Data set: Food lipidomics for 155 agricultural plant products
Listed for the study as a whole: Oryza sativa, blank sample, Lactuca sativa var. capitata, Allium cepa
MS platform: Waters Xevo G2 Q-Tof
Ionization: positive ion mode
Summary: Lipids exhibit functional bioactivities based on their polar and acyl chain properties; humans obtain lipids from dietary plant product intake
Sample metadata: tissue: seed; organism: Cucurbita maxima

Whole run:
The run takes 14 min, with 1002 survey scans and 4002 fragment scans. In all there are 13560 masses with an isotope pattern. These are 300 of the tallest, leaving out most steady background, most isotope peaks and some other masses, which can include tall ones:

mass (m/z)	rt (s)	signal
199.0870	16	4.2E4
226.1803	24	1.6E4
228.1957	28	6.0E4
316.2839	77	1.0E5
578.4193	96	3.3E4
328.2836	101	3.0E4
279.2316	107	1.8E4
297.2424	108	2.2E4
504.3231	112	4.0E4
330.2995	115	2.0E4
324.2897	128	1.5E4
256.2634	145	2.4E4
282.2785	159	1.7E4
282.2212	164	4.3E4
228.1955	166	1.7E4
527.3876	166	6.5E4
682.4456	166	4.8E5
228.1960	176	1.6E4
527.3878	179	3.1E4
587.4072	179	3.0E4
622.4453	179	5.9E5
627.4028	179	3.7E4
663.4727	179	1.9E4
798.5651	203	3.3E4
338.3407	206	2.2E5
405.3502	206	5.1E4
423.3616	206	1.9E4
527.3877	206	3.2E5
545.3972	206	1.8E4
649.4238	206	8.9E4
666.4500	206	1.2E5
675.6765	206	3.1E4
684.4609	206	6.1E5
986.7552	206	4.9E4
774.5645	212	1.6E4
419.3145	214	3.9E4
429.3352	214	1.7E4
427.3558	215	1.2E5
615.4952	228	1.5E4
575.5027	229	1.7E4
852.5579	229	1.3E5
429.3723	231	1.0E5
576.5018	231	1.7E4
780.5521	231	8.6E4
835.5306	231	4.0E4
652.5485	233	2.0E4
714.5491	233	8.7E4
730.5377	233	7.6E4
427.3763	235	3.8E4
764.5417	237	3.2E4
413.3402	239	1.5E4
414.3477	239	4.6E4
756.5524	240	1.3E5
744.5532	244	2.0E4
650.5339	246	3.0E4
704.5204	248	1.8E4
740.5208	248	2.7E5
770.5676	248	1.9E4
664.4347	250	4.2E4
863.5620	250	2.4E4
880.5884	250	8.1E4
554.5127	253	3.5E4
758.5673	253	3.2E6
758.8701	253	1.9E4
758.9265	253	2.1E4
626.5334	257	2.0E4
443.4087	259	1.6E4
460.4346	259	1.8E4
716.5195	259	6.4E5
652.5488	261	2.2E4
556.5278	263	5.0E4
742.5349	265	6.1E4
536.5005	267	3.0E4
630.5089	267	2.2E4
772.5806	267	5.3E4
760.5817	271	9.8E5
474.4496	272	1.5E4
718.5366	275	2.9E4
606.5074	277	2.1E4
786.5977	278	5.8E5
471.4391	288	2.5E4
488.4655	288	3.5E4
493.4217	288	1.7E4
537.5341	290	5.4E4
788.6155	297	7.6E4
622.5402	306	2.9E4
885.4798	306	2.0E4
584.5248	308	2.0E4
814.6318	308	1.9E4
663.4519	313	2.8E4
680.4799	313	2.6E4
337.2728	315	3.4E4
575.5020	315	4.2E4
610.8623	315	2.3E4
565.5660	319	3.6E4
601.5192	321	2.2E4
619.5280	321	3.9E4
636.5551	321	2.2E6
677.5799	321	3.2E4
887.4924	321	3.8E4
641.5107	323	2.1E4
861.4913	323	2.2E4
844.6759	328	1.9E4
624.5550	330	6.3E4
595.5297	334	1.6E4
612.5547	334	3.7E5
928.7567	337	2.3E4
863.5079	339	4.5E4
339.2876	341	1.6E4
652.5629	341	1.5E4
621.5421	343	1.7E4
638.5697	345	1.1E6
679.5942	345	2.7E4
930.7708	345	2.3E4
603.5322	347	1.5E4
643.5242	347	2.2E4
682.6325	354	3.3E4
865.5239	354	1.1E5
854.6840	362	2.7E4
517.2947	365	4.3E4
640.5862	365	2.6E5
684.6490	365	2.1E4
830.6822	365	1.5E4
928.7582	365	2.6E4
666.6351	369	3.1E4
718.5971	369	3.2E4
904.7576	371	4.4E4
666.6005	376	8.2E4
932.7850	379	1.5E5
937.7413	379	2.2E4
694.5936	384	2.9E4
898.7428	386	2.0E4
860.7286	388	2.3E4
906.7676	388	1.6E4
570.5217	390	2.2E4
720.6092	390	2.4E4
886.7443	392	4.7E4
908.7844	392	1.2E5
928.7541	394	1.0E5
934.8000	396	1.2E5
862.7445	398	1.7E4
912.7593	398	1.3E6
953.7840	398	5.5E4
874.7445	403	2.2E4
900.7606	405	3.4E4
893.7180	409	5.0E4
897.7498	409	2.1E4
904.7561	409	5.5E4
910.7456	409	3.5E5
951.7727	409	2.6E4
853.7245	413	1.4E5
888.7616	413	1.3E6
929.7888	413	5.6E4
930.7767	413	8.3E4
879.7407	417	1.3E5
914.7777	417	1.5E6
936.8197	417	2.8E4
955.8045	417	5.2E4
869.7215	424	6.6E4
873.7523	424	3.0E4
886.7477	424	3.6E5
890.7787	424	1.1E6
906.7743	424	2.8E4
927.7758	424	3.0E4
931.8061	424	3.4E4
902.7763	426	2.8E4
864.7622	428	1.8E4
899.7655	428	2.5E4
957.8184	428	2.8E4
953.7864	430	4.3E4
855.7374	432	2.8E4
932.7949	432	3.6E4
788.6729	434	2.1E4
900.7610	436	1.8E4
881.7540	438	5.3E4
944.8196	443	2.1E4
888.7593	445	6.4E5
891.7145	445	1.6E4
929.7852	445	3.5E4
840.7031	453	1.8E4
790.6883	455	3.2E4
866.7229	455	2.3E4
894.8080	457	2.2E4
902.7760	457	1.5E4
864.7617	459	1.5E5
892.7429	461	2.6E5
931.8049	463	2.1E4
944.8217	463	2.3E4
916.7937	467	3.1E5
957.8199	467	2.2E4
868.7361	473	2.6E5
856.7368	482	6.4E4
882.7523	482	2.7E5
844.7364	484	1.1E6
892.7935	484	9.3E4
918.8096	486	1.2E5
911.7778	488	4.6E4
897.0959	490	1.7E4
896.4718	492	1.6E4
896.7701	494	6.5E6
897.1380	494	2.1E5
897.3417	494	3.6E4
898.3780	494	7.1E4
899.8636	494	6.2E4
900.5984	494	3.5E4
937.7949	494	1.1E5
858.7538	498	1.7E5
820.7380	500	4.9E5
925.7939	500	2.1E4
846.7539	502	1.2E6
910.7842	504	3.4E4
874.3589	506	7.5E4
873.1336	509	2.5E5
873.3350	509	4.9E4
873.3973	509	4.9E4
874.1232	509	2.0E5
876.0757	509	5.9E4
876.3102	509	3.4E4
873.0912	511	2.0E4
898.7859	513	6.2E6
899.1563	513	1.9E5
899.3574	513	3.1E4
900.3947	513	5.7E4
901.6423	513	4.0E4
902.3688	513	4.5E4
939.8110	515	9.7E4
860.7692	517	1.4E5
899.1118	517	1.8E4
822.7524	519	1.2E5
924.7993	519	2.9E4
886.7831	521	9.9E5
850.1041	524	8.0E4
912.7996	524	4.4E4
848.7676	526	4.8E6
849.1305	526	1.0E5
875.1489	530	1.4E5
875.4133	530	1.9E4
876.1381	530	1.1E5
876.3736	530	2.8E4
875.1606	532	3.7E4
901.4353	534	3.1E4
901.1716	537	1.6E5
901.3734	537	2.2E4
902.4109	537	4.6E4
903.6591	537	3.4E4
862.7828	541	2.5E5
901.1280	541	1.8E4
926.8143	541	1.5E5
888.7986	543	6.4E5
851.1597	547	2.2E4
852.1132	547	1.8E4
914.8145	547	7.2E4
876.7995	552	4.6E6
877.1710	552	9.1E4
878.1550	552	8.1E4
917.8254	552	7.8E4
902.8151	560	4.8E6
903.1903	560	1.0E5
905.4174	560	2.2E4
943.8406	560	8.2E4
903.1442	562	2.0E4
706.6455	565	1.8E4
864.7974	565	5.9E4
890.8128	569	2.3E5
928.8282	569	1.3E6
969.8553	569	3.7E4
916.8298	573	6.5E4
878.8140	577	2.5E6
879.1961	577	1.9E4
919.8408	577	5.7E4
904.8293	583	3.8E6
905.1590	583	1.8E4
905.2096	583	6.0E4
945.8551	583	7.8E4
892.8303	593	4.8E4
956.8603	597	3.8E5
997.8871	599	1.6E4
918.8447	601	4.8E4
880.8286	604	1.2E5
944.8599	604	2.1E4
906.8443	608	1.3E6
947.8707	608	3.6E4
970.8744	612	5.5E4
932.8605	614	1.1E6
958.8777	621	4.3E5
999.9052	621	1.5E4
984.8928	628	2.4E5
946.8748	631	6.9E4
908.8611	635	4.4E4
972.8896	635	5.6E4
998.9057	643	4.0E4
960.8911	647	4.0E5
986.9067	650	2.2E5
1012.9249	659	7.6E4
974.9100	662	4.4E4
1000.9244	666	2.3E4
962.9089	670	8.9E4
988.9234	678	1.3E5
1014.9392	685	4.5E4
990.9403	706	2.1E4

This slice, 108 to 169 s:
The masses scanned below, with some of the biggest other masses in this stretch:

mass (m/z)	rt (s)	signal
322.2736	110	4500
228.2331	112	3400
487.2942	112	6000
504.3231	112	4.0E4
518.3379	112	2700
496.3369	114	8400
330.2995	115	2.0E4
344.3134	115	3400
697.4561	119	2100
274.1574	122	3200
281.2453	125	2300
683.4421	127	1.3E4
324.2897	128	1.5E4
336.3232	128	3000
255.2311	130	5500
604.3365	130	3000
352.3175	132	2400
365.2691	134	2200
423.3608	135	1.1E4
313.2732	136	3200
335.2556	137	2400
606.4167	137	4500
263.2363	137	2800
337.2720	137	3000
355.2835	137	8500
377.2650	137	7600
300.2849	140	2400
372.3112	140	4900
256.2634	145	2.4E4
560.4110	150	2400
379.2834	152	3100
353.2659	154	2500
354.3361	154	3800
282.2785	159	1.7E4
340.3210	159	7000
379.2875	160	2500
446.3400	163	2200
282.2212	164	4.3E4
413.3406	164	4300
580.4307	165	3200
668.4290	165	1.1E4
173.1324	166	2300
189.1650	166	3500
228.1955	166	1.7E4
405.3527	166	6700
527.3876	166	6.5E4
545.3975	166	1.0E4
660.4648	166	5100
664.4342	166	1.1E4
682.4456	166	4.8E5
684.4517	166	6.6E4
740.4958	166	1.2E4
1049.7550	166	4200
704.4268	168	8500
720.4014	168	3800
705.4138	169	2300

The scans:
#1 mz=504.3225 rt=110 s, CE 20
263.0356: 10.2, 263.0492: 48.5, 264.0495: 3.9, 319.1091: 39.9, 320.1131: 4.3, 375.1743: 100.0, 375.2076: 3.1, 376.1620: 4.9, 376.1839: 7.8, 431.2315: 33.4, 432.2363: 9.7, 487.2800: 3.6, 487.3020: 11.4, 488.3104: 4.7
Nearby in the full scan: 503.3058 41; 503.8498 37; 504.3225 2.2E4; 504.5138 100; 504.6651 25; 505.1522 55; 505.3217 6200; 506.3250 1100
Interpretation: [M+NH4]+ of C29H43O4P; best candidate, uncertain: CC(C)(C)c1cc2c(c(C(C)(C)C)c1)OP(=O)(O)Oc1c(cc(C(C)(C)C)cc1C(C)(C)C)C2. Estimated probability 0.61.
Annotated peaks: m/z 319.1091 C17H20O4P+; m/z 375.1743 C21H28O4P+; m/z 431.2315 C25H36O4P+
Chance of each structure for C29H43O4P [M+NH4]+: CC(C)(C)c1cc2c(c(C(C)(C)C)c1)OP(=O)(O)Oc1c(cc(C(C)(C)C)cc1C(C)(C)C)C2 61%; not listed 39%

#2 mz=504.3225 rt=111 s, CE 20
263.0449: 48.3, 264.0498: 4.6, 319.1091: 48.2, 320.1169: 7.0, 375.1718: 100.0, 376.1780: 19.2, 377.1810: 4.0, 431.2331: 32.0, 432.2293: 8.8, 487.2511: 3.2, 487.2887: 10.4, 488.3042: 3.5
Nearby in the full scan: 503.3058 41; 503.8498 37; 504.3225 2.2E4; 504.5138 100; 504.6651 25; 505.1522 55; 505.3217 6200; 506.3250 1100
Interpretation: [M+NH4]+ of C29H43O4P; best candidate, uncertain: CC(C)(C)c1cc2c(c(C(C)(C)C)c1)OP(=O)(O)Oc1c(cc(C(C)(C)C)cc1C(C)(C)C)C2. Estimated probability 0.61.
Annotated peaks: m/z 263.0449 C13H12O4P+; m/z 319.1091 C17H20O4P+; m/z 375.1718 C21H28O4P+; m/z 431.2331 C25H36O4P+; m/z 432.2293 C24H35NO4P+
Chance of each structure for C29H43O4P [M+NH4]+: CC(C)(C)c1cc2c(c(C(C)(C)C)c1)OP(=O)(O)Oc1c(cc(C(C)(C)C)cc1C(C)(C)C)C2 61%; not listed 39%

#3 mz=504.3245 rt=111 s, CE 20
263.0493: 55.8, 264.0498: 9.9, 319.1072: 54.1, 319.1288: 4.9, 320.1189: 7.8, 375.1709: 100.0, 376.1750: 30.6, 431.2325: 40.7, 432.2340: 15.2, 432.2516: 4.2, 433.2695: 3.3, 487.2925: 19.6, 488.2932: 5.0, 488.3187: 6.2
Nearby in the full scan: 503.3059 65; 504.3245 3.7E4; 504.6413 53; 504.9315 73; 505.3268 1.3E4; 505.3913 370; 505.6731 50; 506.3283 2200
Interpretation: [M+NH4]+ of C29H43O4P; best candidate, uncertain: CC(C)(C)c1cc2c(c(C(C)(C)C)c1)OP(=O)(O)Oc1c(cc(C(C)(C)C)cc1C(C)(C)C)C2. Estimated probability 0.60.
Annotated peaks: m/z 319.1072 C17H20O4P+; m/z 375.1709 C21H28O4P+; m/z 431.2325 C25H36O4P+
Chance of each structure for C29H43O4P [M+NH4]+: CC(C)(C)c1cc2c(c(C(C)(C)C)c1)OP(=O)(O)Oc1c(cc(C(C)(C)C)cc1C(C)(C)C)C2 60%; not listed 40%

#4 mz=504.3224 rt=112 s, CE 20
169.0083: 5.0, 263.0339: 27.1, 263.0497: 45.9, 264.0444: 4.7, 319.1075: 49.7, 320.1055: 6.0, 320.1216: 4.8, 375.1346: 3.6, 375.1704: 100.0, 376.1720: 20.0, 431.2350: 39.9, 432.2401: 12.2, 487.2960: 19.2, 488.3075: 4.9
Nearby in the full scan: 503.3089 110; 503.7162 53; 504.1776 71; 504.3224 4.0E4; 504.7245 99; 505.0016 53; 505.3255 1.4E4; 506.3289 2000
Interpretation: [M+NH4]+ of C29H43O4P; best candidate, uncertain: CC(C)(C)c1cc2c(c(C(C)(C)C)c1)OP(=O)(O)Oc1c(cc(C(C)(C)C)cc1C(C)(C)C)C2. Estimated probability 0.60.
Annotated peaks: m/z 319.1075 C17H20O4P+; m/z 320.1055 C16H19NO4P+; m/z 375.1704 C21H28O4P+; m/z 431.2350 C25H36O4P+; m/z 487.2960 C29H44O4P+
Chance of each structure for C29H43O4P [M+NH4]+: CC(C)(C)c1cc2c(c(C(C)(C)C)c1)OP(=O)(O)Oc1c(cc(C(C)(C)C)cc1C(C)(C)C)C2 60%; not listed 40%

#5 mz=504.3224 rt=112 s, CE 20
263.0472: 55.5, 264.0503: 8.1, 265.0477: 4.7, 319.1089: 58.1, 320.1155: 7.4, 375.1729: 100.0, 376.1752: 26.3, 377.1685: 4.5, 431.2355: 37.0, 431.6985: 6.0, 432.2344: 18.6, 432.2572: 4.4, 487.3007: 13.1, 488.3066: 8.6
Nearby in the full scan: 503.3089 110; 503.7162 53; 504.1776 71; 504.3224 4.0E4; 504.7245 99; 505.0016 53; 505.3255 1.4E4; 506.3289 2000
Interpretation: [M+NH4]+ of C29H43O4P; best candidate, uncertain: CC(C)(C)c1cc2c(c(C(C)(C)C)c1)OP(=O)(O)Oc1c(cc(C(C)(C)C)cc1C(C)(C)C)C2. Estimated probability 0.60.
Annotated peaks: m/z 319.1089 C17H20O4P+; m/z 375.1729 C21H28O4P+; m/z 431.2355 C25H36O4P+; m/z 487.3007 C29H44O4P+
Chance of each structure for C29H43O4P [M+NH4]+: CC(C)(C)c1cc2c(c(C(C)(C)C)c1)OP(=O)(O)Oc1c(cc(C(C)(C)C)cc1C(C)(C)C)C2 60%; not listed 40%

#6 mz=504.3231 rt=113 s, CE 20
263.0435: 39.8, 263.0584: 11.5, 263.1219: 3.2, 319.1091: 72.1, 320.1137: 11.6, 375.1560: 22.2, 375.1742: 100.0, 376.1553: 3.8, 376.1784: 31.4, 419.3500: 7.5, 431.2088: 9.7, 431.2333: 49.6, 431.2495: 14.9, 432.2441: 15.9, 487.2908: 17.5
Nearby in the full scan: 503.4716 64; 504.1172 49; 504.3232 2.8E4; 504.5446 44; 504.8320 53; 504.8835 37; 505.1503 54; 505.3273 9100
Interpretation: Best ion formula, uncertain: C29H47NO4P+. Estimated probability 0.62.
Annotated peaks: m/z 319.1091 C17H20O4P+; m/z 375.1742 C21H28O4P+; m/z 431.2333 C25H36O4P+; m/z 432.2441 C25H37O4P+•
Chance of each structure for C29H43O4P [M+NH4]+: CC(C)(C)c1cc2c(c(C(C)(C)C)c1)OP(=O)(O)Oc1c(cc(C(C)(C)C)cc1C(C)(C)C)C2 49%; not listed 51%

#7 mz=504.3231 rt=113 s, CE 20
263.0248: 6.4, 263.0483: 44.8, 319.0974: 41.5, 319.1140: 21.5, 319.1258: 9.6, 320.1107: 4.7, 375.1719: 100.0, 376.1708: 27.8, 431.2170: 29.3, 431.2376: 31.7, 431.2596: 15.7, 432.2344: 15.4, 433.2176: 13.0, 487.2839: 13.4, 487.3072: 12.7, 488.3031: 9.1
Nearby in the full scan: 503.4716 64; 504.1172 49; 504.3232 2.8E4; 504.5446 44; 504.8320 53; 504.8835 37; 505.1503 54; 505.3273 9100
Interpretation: Best ion formula, uncertain: C29H47NO4P+. A better scan would help confirm this.

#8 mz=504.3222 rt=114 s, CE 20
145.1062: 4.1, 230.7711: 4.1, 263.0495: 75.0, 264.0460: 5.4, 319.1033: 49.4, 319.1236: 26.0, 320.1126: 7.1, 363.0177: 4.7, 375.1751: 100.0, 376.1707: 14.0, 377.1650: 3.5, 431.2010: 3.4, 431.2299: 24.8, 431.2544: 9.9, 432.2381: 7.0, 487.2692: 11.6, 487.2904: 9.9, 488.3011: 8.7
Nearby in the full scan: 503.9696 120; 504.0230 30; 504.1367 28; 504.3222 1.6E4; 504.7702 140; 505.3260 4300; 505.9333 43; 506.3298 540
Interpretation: Best ion formula, uncertain: C29H47NO4P+. A better scan would help confirm this.

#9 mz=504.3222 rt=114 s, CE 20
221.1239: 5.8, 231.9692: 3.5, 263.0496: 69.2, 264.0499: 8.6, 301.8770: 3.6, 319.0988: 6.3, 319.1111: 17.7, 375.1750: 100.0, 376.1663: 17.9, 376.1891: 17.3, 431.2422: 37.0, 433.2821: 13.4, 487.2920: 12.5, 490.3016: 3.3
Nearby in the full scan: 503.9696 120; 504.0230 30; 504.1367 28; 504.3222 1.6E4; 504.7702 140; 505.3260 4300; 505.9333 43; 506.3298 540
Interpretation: Best ion formula, uncertain: C29H47NO4P+. A better scan would help confirm this.

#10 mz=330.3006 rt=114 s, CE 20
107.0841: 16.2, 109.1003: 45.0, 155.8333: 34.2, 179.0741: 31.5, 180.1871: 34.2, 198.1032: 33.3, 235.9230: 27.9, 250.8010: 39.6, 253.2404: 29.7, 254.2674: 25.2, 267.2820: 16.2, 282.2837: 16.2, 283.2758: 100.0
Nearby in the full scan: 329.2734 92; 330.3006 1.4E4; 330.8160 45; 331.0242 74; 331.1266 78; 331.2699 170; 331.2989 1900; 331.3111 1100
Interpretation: Best ion formula, uncertain: C19H40NO3+. A better scan would help confirm this. Some main peaks are unassigned, so the spectrum may be mixed.

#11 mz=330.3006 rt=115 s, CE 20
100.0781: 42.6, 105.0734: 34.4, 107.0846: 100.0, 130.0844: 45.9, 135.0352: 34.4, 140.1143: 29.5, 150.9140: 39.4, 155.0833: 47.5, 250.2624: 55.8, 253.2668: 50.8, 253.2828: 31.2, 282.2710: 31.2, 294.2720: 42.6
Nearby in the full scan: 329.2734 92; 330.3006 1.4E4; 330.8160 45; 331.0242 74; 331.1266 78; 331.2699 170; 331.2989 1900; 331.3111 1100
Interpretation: Best ion formula, uncertain: C19H40NO3+. A better scan would help confirm this. Some main peaks are unassigned, so the spectrum may be mixed.

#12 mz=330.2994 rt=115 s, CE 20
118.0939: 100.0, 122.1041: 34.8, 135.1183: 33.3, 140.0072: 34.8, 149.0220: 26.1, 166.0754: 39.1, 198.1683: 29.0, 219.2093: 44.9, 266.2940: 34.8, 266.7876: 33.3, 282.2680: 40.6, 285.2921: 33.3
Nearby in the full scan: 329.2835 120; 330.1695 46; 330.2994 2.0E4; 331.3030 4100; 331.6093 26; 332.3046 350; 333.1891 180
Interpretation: Best ion formula, uncertain: C19H40NO3+. Some main peaks are unassigned, so the spectrum may be mixed.

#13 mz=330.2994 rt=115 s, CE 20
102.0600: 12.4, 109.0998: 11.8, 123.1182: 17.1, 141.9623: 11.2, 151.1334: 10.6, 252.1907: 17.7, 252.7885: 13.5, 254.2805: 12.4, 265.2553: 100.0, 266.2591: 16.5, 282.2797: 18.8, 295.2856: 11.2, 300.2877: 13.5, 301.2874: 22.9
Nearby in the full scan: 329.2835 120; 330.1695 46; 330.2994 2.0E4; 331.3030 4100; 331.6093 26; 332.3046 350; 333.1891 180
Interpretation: Best ion formula, uncertain: C19H40NO3+. A better scan would help confirm this. Some main peaks are unassigned, so the spectrum may be mixed.

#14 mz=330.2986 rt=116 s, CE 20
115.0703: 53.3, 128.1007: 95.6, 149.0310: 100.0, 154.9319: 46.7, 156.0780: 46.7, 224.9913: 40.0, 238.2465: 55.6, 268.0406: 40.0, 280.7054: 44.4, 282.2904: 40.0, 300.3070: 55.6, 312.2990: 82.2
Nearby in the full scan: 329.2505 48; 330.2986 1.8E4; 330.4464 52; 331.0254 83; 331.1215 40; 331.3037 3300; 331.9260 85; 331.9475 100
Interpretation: Best ion formula, uncertain: C19H40NO3+. A better scan would help confirm this. Some main peaks are unassigned, so the spectrum may be mixed.

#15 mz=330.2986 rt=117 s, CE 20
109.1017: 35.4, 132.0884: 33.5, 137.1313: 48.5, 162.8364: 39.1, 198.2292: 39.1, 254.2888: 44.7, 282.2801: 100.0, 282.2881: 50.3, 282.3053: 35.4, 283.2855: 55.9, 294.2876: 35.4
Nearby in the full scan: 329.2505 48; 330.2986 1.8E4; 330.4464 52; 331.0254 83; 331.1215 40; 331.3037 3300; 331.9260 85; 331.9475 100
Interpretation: Best ion formula, uncertain: C19H40NO3+. Some main peaks are unassigned, so the spectrum may be mixed.

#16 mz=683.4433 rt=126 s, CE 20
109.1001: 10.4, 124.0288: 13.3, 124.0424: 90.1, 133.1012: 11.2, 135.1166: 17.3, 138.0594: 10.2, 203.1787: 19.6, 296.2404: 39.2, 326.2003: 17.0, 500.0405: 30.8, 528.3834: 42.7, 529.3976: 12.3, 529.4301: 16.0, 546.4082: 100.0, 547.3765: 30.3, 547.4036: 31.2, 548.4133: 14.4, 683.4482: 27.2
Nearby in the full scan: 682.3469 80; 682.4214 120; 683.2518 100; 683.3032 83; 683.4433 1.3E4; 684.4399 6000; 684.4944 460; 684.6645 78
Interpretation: By mass alone: 135.1166 C10H15+, 133.1012 C10H13+.

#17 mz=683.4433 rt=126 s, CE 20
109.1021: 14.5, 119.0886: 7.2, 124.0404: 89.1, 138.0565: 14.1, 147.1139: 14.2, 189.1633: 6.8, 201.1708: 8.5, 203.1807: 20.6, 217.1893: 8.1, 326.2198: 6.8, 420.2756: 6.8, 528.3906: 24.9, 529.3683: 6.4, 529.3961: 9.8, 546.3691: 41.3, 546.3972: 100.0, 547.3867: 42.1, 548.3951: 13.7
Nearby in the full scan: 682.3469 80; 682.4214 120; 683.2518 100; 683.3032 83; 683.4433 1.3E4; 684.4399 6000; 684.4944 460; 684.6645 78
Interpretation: By mass alone: 124.0404 C6H6NO2+, 109.1021 C8H13+.

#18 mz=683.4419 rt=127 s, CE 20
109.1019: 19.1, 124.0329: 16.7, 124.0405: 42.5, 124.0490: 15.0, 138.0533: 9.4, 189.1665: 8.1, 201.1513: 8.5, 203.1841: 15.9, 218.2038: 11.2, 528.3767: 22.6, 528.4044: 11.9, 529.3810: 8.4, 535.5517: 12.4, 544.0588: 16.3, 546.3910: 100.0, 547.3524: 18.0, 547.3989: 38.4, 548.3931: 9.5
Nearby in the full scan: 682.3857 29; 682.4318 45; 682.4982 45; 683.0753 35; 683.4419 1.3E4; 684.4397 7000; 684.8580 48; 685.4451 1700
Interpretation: By mass alone: 124.0405 C6H6NO2+, 109.1019 C8H13+.

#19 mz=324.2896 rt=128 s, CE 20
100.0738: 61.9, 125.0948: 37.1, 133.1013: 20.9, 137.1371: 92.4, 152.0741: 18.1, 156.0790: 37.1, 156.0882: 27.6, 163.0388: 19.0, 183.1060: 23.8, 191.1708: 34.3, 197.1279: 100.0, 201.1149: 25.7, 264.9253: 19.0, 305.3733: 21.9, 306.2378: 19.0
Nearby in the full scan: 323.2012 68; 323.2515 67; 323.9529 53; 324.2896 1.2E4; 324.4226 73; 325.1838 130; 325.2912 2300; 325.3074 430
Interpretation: Best ion formula, uncertain: C20H38NO2+. Some main peaks are unassigned, so the spectrum may be mixed.

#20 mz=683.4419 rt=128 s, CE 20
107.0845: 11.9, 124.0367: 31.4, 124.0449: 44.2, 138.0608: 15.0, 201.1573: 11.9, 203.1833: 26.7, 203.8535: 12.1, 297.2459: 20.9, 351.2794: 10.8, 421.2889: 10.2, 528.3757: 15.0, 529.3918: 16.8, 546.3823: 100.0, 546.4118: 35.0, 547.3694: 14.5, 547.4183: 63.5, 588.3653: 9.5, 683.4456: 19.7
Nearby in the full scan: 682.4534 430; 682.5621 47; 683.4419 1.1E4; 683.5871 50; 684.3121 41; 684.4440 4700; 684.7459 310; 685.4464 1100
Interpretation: C34H58F3N8OS+ fits the precursor's mass; [M+H]+ of C34H57F3N8OS. Structure not assigned.
Annotated peaks: m/z 107.0845 C8H11+; m/z 203.1833 C12H27S+; m/z 546.3823 C28H51F3N5S+; m/z 683.4456 C34H58F3N8OS+ precursor

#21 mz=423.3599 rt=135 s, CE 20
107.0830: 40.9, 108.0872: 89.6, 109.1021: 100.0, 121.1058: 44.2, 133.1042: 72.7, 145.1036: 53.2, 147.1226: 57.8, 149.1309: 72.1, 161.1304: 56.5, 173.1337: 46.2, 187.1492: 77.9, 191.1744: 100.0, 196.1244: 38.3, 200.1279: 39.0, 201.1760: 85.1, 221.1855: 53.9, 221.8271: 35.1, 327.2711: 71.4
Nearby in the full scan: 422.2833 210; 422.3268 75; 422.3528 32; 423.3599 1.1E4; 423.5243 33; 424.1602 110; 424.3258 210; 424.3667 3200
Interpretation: Best ion formula, uncertain: C30H47O+. Some main peaks are unassigned, so the spectrum may be mixed.

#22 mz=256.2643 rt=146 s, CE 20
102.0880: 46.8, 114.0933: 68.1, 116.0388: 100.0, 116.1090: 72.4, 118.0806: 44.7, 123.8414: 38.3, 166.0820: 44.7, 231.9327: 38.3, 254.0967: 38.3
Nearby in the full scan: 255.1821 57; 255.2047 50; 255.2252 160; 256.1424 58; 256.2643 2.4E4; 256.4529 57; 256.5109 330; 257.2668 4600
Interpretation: Best ion formula, uncertain: C16H34NO+. A better scan would help confirm this. Some main peaks are unassigned, so the spectrum may be mixed.

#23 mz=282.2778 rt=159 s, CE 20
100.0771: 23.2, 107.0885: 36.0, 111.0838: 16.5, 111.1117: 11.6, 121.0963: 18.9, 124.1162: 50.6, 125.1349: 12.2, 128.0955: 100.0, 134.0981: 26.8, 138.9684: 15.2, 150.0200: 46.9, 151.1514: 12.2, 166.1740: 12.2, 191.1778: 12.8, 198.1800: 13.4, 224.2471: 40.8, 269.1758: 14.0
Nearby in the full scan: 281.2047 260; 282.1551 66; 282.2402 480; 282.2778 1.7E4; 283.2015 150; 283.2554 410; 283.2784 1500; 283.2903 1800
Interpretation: Best ion formula, uncertain: C18H36NO+. A better scan would help confirm this. Some main peaks are unassigned, so the spectrum may be mixed.

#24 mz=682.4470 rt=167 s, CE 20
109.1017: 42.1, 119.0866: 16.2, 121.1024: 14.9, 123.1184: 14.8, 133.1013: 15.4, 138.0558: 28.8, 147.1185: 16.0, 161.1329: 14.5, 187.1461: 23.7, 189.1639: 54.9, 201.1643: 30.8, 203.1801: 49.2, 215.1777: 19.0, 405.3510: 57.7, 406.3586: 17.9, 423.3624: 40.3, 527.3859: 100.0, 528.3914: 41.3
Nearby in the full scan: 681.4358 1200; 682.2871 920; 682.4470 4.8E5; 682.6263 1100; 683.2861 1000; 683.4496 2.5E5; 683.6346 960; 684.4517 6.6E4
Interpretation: [M+H]+ of C44H59NO5; a weak lead is 7-Epizucchini factor A, CC1(COC(=O)c2ccccc2)CCC2(C)CCC3(C)C4=C(CCC3(C)C2C1)C1(C)CCC(OC(=O)c2ccc(N)cc2)C(C)(C)C1CC4O or something close to it. Estimated probability 0.51.
Annotated peaks: m/z 109.1017 C8H13+; m/z 119.0866 C9H11+; m/z 121.1024 C9H13+; m/z 133.1013 C10H13+; m/z 138.0558 C7H8NO2+; m/z 161.1329 C12H17+; m/z 189.1639 C14H21+; m/z 201.1643 C15H21+; m/z 203.1801 C15H23+; m/z 405.3510 C30H45+; m/z 406.3586 C30H46+•; m/z 423.3624 C30H47O+; m/z 527.3859 C37H51O2+
Chance of each structure for C44H59NO5 [M+H]+: 7-Epizucchini factor A, CC1(COC(=O)c2ccccc2)CCC2(C)CCC3(C)C4=C(CCC3(C)C2C1)C1(C)CCC(OC(=O)c2ccc(N)cc2)C(C)(C)C1CC4O 42%; not listed 58%

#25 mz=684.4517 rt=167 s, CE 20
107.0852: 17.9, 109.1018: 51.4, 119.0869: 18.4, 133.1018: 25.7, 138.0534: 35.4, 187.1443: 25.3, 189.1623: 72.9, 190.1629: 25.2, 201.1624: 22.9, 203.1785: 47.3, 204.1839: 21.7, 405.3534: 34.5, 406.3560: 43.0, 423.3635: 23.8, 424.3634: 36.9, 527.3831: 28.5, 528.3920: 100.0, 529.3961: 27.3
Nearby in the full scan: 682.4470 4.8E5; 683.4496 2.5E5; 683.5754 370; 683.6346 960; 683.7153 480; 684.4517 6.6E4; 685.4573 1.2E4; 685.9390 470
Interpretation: Best ion formula, uncertain: C44H60NO5+. The selected precursor is its M+2 isotope peak. Estimated probability 0.66.

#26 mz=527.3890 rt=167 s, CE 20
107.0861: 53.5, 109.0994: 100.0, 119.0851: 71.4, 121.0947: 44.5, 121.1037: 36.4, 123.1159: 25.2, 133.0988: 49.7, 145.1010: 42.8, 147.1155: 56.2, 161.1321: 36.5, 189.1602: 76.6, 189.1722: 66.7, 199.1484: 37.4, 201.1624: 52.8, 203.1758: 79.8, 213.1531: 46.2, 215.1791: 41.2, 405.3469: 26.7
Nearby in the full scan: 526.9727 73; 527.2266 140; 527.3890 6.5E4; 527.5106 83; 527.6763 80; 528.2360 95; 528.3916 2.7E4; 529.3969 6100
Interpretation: Elutes with scan 24, whose fragments include this mass, so it may be a piece formed before the scan. Going by this scan only: By mass alone: 161.1321 C12H17+, 145.1010 C11H13+, 119.0851 C9H11+, 107.0861 C8H11+.

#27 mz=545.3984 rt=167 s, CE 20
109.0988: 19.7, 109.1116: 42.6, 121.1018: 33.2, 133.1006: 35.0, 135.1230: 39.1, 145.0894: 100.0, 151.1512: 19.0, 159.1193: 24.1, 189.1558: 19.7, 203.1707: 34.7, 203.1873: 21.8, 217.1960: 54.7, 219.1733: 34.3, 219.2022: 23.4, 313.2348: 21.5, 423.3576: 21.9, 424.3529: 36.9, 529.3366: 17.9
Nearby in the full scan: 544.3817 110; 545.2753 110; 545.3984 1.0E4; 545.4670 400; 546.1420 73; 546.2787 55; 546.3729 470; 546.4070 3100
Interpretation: By mass alone: 121.1018 C9H13+.

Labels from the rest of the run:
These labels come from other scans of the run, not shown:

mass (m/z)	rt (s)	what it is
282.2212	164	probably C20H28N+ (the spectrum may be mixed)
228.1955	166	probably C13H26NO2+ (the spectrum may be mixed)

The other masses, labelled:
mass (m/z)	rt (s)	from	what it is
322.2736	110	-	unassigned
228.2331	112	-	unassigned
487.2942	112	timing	probably [M+H]+ of the molecule that gives 504.3231 (C29H43O4P), usually a lab contaminant
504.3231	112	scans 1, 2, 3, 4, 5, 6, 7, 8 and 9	tentatively CC(C)(C)c1cc2c(c(C(C)(C)C)c1)OP(=O)(O)Oc1c(cc(C(C)(C)C)cc1C(C)(C)C)C2, C29H43O4P [M+NH4]+, usually a lab contaminant
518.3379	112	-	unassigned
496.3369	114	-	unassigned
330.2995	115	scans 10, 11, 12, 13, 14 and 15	tentatively C19H40NO3+ (the spectrum may be mixed)
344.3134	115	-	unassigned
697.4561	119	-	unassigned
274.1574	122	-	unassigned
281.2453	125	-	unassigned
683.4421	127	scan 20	probably C34H57F3N8OS [M+H]+
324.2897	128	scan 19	tentatively C20H38NO2+ (the spectrum may be mixed)
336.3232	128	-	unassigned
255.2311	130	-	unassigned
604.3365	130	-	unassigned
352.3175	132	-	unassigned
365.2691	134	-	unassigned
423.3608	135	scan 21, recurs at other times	tentatively C30H47O+ (the spectrum may be mixed) (perhaps background, or a peak's tail)
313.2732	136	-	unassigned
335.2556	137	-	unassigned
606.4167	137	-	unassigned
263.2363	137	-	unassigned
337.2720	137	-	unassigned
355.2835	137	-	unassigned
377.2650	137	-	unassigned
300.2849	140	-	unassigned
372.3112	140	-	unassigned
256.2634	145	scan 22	tentatively C16H34NO+ (the spectrum may be mixed)
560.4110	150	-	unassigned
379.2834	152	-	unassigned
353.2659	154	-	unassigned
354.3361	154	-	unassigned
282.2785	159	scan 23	tentatively C18H36NO+ (the spectrum may be mixed)
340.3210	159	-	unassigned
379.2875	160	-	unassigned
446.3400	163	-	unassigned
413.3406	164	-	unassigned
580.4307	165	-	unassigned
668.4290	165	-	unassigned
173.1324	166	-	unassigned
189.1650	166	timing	probably an in-source fragment of the molecule that gives 682.4456 (tentatively 7-Epizucchini factor A or an isomer)
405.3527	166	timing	probably an in-source fragment of the molecule that gives 682.4456 (tentatively 7-Epizucchini factor A or an isomer)
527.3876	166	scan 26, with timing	probably an in-source fragment of the molecule that gives 682.4456 (tentatively 7-Epizucchini factor A or an isomer)
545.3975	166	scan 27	unassigned
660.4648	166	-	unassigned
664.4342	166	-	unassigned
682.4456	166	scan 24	tentatively 7-Epizucchini factor A or an isomer, C44H59NO5 [M+H]+
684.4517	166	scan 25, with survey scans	probably an isotope peak of 682.4456
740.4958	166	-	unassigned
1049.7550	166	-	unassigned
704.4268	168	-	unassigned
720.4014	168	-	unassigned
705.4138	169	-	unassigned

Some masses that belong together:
- At 112 s, 2 masses probably come from one molecule, tentatively CC(C)(C)c1cc2c(c(C(C)(C)C)c1)OP(=O)(O)Oc1c(cc(C(C)(C)C)cc1C(C)(C)C)C2 (C29H43O4P), usually a lab contaminant: 504.3231 [M+NH4]+ and 487.2942 [M+H]+.
- At 166 s, 4 masses probably come from one molecule, tentatively 7-Epizucchini factor A or an isomer (C44H59NO5): 682.4456 [M+H]+, 189.1650 fragment, 405.3527 fragment and 527.3876 fragment.